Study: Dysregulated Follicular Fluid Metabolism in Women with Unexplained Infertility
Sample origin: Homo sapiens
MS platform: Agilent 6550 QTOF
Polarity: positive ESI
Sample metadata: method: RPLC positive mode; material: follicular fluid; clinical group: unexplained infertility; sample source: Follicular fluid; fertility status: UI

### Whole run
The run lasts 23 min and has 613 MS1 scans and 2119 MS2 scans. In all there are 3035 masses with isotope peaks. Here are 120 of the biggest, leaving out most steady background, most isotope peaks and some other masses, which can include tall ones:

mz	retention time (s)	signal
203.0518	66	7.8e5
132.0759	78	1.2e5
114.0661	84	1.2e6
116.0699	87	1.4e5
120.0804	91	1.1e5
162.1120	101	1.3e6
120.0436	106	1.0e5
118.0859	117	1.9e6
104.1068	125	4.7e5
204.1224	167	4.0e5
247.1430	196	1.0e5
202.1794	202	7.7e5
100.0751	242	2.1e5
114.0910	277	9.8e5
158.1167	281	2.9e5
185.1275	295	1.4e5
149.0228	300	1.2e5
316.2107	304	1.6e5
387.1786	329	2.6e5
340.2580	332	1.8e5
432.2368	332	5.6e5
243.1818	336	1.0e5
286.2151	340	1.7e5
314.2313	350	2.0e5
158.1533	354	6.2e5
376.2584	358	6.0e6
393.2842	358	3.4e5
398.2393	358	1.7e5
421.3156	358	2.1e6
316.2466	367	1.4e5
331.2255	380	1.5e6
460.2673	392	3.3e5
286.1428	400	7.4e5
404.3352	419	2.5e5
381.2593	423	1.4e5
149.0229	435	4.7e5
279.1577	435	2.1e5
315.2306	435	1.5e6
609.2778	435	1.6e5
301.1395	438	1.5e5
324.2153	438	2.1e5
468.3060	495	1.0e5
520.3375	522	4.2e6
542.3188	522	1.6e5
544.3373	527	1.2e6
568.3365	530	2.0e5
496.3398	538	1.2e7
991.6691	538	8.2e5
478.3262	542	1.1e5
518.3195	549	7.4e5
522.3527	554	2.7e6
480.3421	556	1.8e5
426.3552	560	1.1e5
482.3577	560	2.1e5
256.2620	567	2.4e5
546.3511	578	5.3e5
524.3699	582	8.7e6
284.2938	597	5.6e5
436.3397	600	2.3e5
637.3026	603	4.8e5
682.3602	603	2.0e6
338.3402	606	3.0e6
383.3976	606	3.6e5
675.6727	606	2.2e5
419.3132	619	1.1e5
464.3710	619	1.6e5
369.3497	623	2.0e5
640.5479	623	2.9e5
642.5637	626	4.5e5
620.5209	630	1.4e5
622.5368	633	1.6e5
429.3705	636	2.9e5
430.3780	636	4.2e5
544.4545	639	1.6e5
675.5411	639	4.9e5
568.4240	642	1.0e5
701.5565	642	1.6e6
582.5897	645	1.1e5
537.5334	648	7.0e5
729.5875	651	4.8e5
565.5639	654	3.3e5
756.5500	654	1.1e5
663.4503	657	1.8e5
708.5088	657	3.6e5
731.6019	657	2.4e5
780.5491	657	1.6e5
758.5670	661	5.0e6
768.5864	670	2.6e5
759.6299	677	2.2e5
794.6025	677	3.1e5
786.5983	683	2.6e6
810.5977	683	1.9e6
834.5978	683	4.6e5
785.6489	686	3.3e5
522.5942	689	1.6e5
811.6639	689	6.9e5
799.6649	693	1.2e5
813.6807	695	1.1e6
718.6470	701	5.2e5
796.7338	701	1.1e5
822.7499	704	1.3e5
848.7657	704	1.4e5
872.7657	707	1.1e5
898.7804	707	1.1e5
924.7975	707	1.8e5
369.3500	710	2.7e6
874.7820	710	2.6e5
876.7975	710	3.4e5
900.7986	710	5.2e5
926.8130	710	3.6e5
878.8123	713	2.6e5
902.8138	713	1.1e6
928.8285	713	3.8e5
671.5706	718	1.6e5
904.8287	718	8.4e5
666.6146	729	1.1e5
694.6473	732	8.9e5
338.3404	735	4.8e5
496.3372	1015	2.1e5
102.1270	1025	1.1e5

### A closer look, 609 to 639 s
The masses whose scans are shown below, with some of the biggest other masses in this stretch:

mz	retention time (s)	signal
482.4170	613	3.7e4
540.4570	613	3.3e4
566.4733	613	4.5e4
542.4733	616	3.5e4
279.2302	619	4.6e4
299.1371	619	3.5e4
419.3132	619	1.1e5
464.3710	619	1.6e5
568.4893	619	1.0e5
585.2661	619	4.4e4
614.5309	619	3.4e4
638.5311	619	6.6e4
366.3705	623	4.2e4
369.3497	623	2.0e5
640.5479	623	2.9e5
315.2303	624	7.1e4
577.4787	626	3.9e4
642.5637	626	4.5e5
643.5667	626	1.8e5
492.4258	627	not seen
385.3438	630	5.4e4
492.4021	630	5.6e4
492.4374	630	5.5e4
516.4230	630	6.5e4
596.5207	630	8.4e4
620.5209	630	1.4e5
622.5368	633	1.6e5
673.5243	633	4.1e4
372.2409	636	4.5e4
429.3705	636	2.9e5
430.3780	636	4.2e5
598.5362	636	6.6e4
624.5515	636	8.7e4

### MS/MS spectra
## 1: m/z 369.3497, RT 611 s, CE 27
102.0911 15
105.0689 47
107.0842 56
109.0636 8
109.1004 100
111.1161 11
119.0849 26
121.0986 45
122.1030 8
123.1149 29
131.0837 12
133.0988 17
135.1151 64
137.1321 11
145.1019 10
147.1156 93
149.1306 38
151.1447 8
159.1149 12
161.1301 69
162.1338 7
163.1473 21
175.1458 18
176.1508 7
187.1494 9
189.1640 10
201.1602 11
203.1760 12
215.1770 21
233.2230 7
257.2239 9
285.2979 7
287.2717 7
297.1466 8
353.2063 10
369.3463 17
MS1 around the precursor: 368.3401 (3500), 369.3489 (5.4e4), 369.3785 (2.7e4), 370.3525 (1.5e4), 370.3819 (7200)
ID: Composition C27H45+; not identified further. A better scan would help confirm this.
Fragment ions: 105.0689 = C8H9+ | 107.0842 = C8H11+ | 109.1004 = C8H13+ | 111.1161 = C8H15+ | 119.0849 = C9H11+ | 131.0837 = C10H11+ | 135.1151 = C10H15+ | 137.1321 = C10H17+ | 147.1156 = C11H15+ | 149.1306 = C11H17+ | 159.1149 = C12H15+ | 163.1473 = C12H19+ | 257.2239 = C19H29+ | 287.2717 = C21H35+ | 369.3463 = precursor

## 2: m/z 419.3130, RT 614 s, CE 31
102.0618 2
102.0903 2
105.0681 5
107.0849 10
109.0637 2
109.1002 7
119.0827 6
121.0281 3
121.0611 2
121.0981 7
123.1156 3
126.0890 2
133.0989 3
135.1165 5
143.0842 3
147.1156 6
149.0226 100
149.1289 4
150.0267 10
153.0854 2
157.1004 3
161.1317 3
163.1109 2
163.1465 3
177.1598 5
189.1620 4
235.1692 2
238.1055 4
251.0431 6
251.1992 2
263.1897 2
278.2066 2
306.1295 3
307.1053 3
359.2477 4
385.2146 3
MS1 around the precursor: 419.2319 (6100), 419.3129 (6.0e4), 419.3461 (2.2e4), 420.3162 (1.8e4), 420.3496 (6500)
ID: Ion C26H43O4+, likely [M+H]+ of C26H42O4; structure open.
Fragment ions: 107.0849 = C8H11+ | 109.1002 = C8H13+ | 135.1165 = C10H15+ | 147.1156 = C11H15+ | 149.0226 = C8H5O3+

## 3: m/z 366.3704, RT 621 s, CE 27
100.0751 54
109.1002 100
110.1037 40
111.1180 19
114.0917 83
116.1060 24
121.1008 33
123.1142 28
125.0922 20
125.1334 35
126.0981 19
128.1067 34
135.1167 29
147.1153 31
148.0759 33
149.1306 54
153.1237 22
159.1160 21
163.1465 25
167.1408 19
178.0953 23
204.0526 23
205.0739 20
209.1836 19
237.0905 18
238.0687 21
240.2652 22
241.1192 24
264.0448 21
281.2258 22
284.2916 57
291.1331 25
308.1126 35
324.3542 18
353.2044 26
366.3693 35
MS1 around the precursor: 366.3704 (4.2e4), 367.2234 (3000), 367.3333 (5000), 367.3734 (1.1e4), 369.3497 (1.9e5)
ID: Low-mass fragments fit 163.1465 C12H19+, 159.1160 C12H15+, 147.1153 C11H15+, 128.1067 C7H14NO+, 121.1008 C9H13+, 116.1060 C6H14NO+, 109.1002 C8H13+, 100.0751 C5H10NO+. No confident formula. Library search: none.

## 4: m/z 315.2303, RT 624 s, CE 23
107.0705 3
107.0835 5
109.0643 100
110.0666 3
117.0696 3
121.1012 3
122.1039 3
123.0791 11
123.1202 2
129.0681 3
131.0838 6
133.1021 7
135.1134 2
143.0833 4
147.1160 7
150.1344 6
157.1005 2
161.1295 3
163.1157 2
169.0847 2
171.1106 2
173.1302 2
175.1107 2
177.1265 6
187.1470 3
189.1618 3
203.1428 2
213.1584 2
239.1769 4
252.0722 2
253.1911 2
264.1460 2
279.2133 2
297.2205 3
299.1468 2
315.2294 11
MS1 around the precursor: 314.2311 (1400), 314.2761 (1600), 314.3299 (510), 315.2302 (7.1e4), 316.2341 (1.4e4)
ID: [M+H]+ of C21H30O2; best candidate, uncertain: progesterone, CC(=O)C1CCC2C3CCC4=CC(=O)CCC4(C)C3CCC12C.
Candidates for C21H30O2 [M+H]+, with the chance of each: progesterone, CC(=O)C1CCC2C3CCC4=CC(=O)CCC4(C)C3CCC12C (57%) | C=C1CCC(O)CC1=CC=C1CCCC2(C)C(C(C)=O)CCC12 (8%) | CC(=O)C1CCC2C1CCC1(C)C2CCC2=CC(=O)CCC21C (7%) | CC(C)C12CCC3C(CCC4=CC(=O)CCC43C)C1CCC2=O (4%) | none of these (24%)
Fragment ions: 109.0643 = C7H9O+ | 123.0791 = C8H11O+ | 131.0838 = C10H11+ | 147.1160 = C11H15+ | 177.1265 = C12H17O+ | 239.1769 = C18H23+ | 315.2294 = precursor

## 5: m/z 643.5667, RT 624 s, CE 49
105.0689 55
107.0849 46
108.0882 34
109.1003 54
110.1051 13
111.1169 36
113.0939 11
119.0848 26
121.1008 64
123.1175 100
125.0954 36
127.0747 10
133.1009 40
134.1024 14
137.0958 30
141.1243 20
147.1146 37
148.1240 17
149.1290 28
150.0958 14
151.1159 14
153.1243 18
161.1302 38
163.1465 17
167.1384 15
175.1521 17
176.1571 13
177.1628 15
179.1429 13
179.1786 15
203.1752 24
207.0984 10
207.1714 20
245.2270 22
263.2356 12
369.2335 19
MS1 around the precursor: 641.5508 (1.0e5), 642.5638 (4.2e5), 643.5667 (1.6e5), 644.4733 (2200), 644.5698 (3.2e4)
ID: Low-mass fragments fit 163.1465 C12H19+, 137.0958 C9H13O+, 133.1009 C10H13+, 127.0747 C7H11O2+, 125.0954 C8H13O+, 121.1008 C9H13+, 119.0848 C9H11+, 109.1003 C8H13+, 107.0849 C8H11+, 105.0689 C8H9+. No confident formula. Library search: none.

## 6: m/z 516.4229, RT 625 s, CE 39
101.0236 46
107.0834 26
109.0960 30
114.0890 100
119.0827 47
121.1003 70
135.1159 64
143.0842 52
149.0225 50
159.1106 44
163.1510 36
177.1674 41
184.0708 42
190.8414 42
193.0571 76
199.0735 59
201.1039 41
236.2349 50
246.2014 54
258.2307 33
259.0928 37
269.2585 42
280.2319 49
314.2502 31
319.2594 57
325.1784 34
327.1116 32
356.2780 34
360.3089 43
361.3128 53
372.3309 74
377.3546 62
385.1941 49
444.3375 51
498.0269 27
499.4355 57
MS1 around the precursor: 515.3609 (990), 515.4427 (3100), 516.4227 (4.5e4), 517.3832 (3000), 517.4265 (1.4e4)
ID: Low-mass fragments fit 143.0842 C11H11+, 135.1159 C10H15+, 121.1003 C9H13+. No confident formula. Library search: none.

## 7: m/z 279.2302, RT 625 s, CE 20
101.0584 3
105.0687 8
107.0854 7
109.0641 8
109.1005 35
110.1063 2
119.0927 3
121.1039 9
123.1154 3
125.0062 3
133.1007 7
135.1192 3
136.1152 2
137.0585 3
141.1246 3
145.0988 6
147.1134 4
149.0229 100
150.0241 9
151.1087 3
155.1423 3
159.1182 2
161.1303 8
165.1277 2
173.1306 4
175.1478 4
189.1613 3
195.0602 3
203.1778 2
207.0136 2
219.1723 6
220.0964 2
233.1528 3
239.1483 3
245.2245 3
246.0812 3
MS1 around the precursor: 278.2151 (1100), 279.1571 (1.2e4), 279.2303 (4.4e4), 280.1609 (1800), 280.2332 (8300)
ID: Best ion formula, uncertain: C18H31O2+. Much of the strong signal is not assigned to this ion.

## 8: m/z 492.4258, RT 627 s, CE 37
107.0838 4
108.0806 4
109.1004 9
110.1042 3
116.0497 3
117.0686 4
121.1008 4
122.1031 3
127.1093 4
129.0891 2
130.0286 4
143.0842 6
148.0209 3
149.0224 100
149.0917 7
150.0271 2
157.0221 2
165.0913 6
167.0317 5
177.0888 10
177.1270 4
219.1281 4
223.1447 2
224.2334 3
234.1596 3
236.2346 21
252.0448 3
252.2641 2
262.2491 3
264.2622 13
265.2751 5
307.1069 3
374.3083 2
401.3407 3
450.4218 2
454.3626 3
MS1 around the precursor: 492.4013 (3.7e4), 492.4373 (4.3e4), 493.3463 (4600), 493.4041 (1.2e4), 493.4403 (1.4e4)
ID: Low-mass fragments fit 149.0917 C5H13N2O3+, 143.0842 C11H11+, 109.1004 C8H13+. No confident formula. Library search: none.

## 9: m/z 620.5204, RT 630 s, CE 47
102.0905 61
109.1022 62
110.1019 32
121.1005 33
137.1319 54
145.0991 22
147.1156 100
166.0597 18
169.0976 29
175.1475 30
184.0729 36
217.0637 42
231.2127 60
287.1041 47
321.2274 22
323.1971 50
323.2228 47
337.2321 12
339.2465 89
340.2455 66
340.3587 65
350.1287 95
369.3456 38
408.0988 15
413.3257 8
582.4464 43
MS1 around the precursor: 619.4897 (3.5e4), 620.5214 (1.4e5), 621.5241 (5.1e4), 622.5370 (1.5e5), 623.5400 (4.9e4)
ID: Low-mass fragments fit 147.1156 C11H15+, 137.1319 C10H17+, 121.1005 C9H13+, 102.0905 C5H12NO+. No confident formula. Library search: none.

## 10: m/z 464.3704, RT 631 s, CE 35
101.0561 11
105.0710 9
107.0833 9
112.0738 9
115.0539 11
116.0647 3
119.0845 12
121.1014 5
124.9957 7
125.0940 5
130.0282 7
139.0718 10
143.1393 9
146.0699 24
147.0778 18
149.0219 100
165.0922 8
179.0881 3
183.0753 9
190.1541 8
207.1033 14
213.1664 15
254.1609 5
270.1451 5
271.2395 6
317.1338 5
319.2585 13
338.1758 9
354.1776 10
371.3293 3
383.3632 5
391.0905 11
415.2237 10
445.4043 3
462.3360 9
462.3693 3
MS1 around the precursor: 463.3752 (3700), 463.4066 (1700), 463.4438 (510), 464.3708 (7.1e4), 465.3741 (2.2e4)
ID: Best ion formula, uncertain: C28H50NO4+.
Fragment ions: 115.0539 = C9H7+ | 119.0845 = C9H11+ | 121.1014 = C9H13+ | 149.0219 = C8H5O3+ | 271.2395 = C20H31+

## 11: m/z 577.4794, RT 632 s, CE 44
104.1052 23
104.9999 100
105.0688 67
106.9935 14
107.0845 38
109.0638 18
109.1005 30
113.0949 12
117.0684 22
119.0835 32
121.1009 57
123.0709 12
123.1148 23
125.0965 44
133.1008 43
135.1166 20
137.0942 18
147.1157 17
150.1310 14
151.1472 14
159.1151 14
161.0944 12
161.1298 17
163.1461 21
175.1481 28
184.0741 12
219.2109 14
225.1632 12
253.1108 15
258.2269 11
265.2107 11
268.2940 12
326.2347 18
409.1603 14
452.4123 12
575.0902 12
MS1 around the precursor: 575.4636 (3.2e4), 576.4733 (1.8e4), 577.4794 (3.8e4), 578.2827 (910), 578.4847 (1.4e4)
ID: Low-mass fragments fit 151.1472 C11H19+, 147.1157 C11H15+, 135.1166 C10H15+, 133.1008 C10H13+, 121.1009 C9H13+, 109.1005 C8H13+, 109.0638 C7H9O+, 107.0845 C8H11+, 105.0688 C8H9+. No confident formula. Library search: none.

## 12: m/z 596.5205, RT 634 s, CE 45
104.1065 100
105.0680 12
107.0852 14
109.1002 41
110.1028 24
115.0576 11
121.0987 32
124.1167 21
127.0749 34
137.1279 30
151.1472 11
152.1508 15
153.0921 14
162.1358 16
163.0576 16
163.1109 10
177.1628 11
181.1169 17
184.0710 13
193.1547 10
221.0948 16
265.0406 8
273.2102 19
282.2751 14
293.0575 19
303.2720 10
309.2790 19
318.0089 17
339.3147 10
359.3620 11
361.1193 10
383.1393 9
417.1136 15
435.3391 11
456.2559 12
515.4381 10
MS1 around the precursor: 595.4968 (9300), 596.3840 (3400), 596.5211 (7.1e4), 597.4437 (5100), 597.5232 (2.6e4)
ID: Low-mass fragments fit 163.1109 C11H15O+, 151.1472 C11H19+, 127.0749 C7H11O2+, 109.1002 C8H13+, 107.0852 C8H11+, 104.1065 C5H14NO+. Ranked ion formulas (unconfirmed): C36H70NO5+ 0.46. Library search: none.

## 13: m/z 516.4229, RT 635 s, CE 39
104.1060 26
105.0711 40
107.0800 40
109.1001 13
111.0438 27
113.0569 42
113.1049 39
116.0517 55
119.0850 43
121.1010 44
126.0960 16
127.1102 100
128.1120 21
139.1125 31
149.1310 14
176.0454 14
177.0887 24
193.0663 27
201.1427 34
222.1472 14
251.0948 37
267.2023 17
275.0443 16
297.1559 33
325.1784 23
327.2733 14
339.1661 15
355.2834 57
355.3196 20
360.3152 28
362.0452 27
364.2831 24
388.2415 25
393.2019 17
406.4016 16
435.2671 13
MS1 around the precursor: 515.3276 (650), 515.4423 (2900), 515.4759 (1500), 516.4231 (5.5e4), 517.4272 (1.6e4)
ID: Best ion formula, uncertain: C29H58NO6+. This spectrum alone may not be enough to confirm it.

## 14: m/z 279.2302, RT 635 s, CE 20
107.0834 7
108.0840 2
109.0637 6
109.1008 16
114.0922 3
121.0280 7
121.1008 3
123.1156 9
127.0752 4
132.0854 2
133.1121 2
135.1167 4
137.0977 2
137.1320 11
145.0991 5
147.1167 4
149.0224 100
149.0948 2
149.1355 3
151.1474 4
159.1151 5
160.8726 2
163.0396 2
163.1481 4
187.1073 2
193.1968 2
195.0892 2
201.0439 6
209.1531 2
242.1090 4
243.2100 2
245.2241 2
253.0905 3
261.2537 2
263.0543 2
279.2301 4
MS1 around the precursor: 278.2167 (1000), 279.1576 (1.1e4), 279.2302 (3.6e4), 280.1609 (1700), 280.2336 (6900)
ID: Best ion formula, uncertain: C18H31O2+. Much of the strong signal is not assigned to this ion.

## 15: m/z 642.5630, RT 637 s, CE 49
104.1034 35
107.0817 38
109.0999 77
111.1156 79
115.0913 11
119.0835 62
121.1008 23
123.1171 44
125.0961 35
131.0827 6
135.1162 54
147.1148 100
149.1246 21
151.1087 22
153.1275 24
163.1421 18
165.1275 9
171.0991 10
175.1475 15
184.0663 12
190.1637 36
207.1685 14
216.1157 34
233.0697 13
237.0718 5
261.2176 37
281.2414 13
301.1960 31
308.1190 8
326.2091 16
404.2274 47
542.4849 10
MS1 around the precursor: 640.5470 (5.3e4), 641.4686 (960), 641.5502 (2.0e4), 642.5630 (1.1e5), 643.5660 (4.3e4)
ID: Low-mass fragments fit 135.1162 C10H15+, 121.1008 C9H13+, 111.1156 C8H15+, 109.0999 C8H13+. No confident formula. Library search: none.

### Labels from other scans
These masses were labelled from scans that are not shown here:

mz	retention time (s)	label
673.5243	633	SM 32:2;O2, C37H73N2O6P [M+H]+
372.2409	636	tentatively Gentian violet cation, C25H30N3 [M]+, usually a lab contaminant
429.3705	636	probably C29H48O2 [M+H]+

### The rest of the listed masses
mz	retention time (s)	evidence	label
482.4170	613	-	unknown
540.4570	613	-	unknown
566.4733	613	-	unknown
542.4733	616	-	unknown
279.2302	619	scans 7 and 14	tentatively C18H31O2+ (the spectrum may be mixed)
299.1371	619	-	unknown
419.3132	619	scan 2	probably C26H42O4 [M+H]+
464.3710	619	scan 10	tentatively C28H50NO4+
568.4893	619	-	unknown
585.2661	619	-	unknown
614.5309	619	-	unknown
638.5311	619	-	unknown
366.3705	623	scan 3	unknown
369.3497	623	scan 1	probably C27H45+
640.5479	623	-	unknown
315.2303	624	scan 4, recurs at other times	tentatively progesterone, C21H30O2 [M+H]+ (perhaps background, or a peak's tail)
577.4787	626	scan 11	unknown
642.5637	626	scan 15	unknown
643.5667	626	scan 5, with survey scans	probably an isotope peak of 642.5637
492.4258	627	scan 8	unknown
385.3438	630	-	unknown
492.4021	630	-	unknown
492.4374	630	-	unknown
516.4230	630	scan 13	tentatively C29H58NO6+
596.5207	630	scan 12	unknown
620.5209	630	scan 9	unknown
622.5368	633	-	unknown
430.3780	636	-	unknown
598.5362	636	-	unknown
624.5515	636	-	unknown